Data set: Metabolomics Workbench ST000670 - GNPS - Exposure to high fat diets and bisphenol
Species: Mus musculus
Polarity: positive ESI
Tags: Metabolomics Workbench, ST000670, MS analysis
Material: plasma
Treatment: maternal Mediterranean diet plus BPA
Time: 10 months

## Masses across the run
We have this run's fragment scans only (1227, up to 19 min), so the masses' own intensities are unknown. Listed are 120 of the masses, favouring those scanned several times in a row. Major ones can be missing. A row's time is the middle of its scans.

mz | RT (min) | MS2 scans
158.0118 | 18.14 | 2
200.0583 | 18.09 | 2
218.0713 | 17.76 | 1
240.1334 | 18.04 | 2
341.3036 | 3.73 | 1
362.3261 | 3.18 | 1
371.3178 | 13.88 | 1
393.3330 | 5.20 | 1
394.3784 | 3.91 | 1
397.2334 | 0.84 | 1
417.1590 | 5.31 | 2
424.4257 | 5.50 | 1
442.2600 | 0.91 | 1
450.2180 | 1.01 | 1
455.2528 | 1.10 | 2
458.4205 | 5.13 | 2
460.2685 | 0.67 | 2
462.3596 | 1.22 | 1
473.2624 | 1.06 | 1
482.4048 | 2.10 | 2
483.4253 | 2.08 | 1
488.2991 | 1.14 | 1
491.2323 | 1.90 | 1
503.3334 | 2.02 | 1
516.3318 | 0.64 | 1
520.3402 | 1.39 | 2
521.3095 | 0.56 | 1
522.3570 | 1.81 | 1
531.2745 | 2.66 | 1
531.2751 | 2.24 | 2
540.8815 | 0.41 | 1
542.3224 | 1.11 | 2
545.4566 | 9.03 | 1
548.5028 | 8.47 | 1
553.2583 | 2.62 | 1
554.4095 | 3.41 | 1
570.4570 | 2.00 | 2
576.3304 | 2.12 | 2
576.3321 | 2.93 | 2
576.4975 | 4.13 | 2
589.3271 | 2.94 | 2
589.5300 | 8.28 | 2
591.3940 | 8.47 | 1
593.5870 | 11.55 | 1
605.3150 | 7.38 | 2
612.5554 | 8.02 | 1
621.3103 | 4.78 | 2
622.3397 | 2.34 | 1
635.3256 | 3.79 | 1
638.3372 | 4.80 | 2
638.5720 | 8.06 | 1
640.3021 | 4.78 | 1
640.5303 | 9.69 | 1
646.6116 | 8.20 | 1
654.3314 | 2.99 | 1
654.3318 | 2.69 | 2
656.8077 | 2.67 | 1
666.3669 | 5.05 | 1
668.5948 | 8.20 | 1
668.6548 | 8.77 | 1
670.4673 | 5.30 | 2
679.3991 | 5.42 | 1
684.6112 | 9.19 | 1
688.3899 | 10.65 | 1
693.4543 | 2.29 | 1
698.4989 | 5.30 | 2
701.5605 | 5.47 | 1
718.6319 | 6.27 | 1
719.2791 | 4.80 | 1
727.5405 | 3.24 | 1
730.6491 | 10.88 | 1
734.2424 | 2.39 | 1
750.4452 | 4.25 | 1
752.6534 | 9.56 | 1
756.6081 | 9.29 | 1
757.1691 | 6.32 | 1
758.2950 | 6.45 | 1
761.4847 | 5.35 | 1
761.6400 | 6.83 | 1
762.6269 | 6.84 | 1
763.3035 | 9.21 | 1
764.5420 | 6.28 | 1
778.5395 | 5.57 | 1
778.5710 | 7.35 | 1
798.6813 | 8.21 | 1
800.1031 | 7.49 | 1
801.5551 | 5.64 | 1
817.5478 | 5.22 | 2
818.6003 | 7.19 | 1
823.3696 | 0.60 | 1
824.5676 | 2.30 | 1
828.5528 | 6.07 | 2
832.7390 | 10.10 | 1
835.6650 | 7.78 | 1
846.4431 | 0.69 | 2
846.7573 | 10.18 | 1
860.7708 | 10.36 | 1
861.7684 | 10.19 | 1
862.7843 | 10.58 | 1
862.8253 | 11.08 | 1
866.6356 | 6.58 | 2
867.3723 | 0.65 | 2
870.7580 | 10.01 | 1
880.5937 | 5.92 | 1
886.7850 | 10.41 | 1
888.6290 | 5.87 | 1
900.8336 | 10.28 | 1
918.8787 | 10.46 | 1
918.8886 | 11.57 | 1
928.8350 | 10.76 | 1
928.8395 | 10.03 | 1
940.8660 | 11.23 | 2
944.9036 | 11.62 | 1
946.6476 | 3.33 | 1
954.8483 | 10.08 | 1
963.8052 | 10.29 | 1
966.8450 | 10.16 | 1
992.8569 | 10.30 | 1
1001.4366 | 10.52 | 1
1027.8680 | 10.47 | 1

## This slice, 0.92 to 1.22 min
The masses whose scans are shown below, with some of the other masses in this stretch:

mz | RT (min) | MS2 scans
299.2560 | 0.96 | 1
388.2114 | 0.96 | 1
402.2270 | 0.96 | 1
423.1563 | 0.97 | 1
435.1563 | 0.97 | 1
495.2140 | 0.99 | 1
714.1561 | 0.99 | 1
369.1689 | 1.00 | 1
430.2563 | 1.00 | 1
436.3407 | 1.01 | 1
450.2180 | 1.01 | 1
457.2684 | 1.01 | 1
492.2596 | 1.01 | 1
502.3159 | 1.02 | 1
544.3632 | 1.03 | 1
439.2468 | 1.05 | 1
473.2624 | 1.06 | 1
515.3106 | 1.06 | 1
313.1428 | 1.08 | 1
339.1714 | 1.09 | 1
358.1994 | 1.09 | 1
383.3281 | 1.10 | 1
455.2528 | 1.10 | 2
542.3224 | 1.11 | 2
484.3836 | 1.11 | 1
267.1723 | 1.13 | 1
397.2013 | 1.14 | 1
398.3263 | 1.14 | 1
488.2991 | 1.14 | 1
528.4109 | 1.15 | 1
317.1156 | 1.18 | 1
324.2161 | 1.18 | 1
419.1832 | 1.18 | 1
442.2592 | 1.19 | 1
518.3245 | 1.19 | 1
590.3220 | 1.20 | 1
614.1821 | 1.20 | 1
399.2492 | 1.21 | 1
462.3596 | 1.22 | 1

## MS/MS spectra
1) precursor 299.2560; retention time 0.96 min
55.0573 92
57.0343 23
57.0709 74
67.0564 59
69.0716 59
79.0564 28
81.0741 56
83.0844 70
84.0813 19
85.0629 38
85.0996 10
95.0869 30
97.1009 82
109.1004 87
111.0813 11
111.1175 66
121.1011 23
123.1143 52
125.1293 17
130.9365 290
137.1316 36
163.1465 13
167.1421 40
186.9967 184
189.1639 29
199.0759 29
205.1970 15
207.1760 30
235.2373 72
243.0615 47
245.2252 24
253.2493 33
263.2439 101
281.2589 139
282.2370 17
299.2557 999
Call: The ion is C18H35O3+. A better scan would help confirm this.

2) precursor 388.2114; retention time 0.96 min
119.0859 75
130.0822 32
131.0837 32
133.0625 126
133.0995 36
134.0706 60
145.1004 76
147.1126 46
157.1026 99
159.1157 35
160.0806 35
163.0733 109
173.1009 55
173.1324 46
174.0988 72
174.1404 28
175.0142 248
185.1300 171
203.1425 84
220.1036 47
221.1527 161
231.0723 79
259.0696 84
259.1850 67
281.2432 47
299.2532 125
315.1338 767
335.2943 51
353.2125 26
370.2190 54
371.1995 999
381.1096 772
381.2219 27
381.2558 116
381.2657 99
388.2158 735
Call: Neutral losses: C8H13NO5 to 185.1300. Fragments with one fitting formula: 134.0706 C7H8N3+, 119.0859 C9H11+.

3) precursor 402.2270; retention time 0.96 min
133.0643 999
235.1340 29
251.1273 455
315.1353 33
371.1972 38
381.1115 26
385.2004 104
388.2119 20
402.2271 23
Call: Tentative composition C23H32NO5+. Confidence 0.67.
Peak formulas, by exact mass:
- m/z 402.2271 C23H32NO5+ precursor
- m/z 385.2004 C23H29O5+ (loss of NH3)
- m/z 251.1273 C14H19O4+ (loss of C9H13NO)
- m/z 133.0643 C9H9O+

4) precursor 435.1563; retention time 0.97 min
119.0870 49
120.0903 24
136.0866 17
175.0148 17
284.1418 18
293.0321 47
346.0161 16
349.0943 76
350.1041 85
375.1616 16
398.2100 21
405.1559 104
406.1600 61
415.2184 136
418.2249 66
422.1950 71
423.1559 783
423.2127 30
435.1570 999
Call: Candidate ion formulas, none certain: C24H23N2O6+ 0.10.

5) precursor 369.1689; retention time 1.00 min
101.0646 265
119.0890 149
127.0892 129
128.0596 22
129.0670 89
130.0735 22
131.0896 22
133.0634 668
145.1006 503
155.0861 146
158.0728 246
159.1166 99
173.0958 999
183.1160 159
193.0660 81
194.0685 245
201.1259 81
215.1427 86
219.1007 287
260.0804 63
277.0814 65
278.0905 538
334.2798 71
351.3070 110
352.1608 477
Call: Tentative composition C20H26NaO5+. A better scan would help confirm this. Confidence 0.75.
Peak formulas, by exact mass:
- m/z 219.1007 C13H15O3+ (loss of C7H11NaO2)
- m/z 215.1427 C15H19O+ (loss of C5H7NaO4)
- m/z 193.0660 C14H9O+
- m/z 183.1160 C14H15+ (loss of C6H11NaO5)
- m/z 173.0958 C12H13O+ (loss of C8H13NaO4)
- m/z 159.1166 C12H15+
- m/z 158.0728 C11H10O+•
- m/z 155.0861 C12H11+
- m/z 145.1006 C11H13+
- m/z 133.0634 C7H10NaO+

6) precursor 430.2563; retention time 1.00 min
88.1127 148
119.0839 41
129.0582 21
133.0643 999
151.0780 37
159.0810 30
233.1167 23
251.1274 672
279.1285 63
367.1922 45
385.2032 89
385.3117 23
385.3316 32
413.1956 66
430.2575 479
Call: Candidate ion formulas, none certain: C25H36NO5+ 0.13. Fragments with one fitting formula: 88.1127 C5H14N+.

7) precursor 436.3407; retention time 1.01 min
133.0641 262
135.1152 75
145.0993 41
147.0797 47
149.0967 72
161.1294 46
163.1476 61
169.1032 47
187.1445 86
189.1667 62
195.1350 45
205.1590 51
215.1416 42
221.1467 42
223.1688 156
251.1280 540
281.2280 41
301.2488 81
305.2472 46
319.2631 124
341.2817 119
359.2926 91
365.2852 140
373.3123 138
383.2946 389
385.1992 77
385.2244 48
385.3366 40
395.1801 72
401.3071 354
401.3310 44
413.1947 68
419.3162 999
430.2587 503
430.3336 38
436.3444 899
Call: Tentative composition C26H46NO4+. A better scan would help confirm this. Confidence 0.77.
Peak formulas, by exact mass:
- m/z 436.3444 C26H46NO4+ precursor
- m/z 419.3162 C26H43O4+ (loss of NH3)
- m/z 401.3071 C26H41O3+ (loss of H2O + NH3)
- m/z 383.2946 C26H39O2+ (loss of 2 H2O + NH3)
- m/z 373.3123 C25H41O2+ (loss of CH5NO2)
- m/z 365.2852 C26H37O+
- m/z 359.2926 C24H39O2+ (loss of C2H7NO2)
- m/z 341.2817 C24H37O+
- m/z 319.2631 C21H35O2+ (loss of C5H11NO2)
- m/z 305.2472 C20H33O2+ (loss of C6H13NO2)
- m/z 251.1280 C14H19O4+ (loss of C12H27N)
- m/z 223.1688 C14H23O2+
- m/z 215.1416 C15H19O+
- m/z 205.1590 C14H21O+
- m/z 163.1476 C12H19+
- m/z 149.0967 C10H13O+
- m/z 147.0797 C10H11O+
- m/z 133.0641 C9H9O+

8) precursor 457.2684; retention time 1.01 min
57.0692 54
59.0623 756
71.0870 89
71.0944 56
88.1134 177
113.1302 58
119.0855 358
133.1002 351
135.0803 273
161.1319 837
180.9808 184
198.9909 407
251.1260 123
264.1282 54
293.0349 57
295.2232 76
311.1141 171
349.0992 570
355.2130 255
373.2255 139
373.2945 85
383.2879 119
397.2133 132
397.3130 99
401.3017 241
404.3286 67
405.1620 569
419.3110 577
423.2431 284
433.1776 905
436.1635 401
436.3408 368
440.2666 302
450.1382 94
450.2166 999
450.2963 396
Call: Fragments with one fitting formula: 161.1319 C12H17+, 119.0855 C9H11+, 57.0692 C4H9+.

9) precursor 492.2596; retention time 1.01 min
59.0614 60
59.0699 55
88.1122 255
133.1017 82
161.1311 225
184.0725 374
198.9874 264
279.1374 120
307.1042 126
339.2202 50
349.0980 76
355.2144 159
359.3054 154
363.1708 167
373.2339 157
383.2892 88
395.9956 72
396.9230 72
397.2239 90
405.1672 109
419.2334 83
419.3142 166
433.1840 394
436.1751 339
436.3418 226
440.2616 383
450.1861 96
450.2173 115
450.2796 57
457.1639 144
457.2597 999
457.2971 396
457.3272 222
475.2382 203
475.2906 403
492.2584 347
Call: Neutral losses: C3H9N to 433.1840. Fragments with one fitting formula: 133.1017 C10H13+, 88.1122 C5H14N+, 59.0614 C2H7N2+.

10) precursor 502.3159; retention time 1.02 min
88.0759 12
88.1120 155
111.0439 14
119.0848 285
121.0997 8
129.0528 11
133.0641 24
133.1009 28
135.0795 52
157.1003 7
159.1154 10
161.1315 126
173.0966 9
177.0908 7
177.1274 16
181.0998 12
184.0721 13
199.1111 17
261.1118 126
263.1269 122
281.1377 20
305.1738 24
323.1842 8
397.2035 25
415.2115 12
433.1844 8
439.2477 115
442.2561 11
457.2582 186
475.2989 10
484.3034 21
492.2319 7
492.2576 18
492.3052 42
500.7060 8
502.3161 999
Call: Candidate ion formulas, none certain: C29H44NO6+ 0.88. Assuming C29H44NO6+: fragments: 484.3034 C29H42NO5+, 457.2582 C27H37O6+, 439.2477 C27H35O5+, 415.2115 C24H31O6+, 305.1738 C18H25O4+, 281.1377 C15H21O5+, 263.1269 C15H19O4+, 261.1118 C15H17O4+, 199.1111 C14H15O+, 181.0998 C14H13+, 177.1274 C12H17O+, 161.1315 C12H17+, 135.0795 C9H11O+, 133.1009 C10H13+, 133.0641 C9H9O+, 119.0848 C9H11+, 111.0439 C6H7O2+, 88.1120 C5H14N+, 88.0759 C4H10NO+. Neutral losses: C2H7N to 457.2582.

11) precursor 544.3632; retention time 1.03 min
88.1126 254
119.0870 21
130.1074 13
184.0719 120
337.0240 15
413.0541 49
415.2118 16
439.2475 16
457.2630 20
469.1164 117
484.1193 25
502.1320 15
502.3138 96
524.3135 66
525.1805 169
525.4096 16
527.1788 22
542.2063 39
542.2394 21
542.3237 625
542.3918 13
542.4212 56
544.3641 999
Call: Neutral losses: C3H6 to 502.3138. Fragments with one fitting formula: 88.1126 C5H14N+.

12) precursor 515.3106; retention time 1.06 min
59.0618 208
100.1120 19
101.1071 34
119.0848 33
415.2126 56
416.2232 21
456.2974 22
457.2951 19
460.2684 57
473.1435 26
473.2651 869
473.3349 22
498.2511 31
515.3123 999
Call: Candidate ion formulas, none certain: C29H43N2O6+ 0.33. Neutral losses: C3H6 to 473.2651.

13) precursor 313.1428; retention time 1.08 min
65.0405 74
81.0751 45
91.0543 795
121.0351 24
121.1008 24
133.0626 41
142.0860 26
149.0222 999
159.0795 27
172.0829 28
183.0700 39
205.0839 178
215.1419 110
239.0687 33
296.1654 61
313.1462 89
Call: [M+H]+ of C19H20O4; probably Benzyl butyl phthalate, CCCCOC(=O)c1ccccc1C(=O)OCc1ccccc1 or a near isomer. Confidence 0.80. Class: Benzene and substituted derivatives.
Peak formulas, by exact mass:
- m/z 313.1462 C19H21O4+ precursor
- m/z 215.1419 C15H19O+ (loss of C4H2O3)
- m/z 149.0222 C8H5O3+ (loss of C11H16O)
- m/z 91.0543 C7H7+
Possible structures for C19H20O4 [M+H]+ (probability):
- 0.44 Benzyl butyl phthalate, CCCCOC(=O)c1ccccc1C(=O)OCc1ccccc1
- 0.56 not listed

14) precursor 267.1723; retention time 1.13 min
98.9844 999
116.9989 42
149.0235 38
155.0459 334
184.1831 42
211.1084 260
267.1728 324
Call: [M+H]+ of C12H27O4P: Tributyl phosphate, CCCCOP(=O)(OCCCC)OCCCC. Confidence 0.91. Class: Organic phosphoric acids and derivatives.
Peak formulas, by exact mass:
- m/z 267.1728 C12H28O4P+ precursor
- m/z 211.1084 C8H20O4P+ from *OP(=O)(OCCCC)OCCCC
- m/z 155.0459 C4H12O4P+ (loss of C8H16)
- m/z 98.9844 H4O4P+ (loss of C12H24)
Possible structures for C12H27O4P [M+H]+ (probability):
- 0.91 Tributyl phosphate, CCCCOP(=O)(OCCCC)OCCCC
- 0.09 not listed

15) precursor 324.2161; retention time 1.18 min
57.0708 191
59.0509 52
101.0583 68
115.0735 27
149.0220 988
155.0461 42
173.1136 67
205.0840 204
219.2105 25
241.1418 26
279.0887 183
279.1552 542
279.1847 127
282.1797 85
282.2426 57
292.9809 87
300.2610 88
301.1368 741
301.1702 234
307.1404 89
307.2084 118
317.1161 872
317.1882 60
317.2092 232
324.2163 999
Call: The ion is C18H30NO4+. A better scan would help confirm this. Much of the strong signal is not assigned to this ion.

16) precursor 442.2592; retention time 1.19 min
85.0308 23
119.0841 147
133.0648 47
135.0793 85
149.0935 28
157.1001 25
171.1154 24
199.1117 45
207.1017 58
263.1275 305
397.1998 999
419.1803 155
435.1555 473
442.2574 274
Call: The ion is C26H36NO5+. Possibly formed in the source. Confidence 0.92.
Peak formulas, by exact mass:
- m/z 442.2574 C26H36NO5+ precursor
- m/z 397.1998 C24H29O5+ (loss of C2H7N)
- m/z 263.1275 C15H19O4+ (loss of C11H17NO)
- m/z 207.1017 C12H15O3+
- m/z 199.1117 C14H15O+
- m/z 135.0793 C9H11O+
- m/z 133.0648 C9H9O+

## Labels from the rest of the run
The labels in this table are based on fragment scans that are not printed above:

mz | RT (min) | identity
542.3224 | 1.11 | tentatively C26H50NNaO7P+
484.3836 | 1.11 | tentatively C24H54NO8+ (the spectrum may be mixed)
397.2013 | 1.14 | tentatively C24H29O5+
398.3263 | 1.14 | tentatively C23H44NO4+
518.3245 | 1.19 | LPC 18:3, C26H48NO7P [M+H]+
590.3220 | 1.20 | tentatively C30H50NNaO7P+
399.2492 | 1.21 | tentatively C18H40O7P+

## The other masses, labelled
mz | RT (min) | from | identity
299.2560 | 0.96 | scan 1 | probably C18H35O3+
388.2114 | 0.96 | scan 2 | unlabelled
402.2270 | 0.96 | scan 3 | tentatively C23H32NO5+
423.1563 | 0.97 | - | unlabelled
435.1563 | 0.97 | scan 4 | unlabelled
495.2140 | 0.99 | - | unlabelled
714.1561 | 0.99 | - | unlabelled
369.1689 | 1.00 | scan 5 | tentatively C20H26NaO5+
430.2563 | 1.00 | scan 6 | unlabelled
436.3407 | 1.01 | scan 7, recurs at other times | tentatively C26H46NO4+ (perhaps background, or a peak's tail)
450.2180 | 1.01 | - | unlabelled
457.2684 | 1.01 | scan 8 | unlabelled
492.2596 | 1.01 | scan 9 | unlabelled
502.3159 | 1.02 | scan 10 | unlabelled
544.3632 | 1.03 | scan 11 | unlabelled
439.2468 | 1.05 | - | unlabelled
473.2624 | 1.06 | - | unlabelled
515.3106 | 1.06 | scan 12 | unlabelled
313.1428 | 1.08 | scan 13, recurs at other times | likely Benzyl butyl phthalate or an isomer, C19H20O4 [M+H]+, usually a lab contaminant (perhaps background, or a peak's tail)
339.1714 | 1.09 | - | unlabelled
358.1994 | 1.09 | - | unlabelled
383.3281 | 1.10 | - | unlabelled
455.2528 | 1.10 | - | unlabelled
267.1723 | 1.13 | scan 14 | Tributyl phosphate, C12H27O4P [M+H]+, usually a lab contaminant
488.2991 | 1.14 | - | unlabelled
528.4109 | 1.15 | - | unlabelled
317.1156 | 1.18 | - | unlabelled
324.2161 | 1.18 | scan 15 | probably C18H30NO4+ (the spectrum may be mixed)
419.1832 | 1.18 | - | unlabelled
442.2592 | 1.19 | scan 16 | probably C26H36NO5+
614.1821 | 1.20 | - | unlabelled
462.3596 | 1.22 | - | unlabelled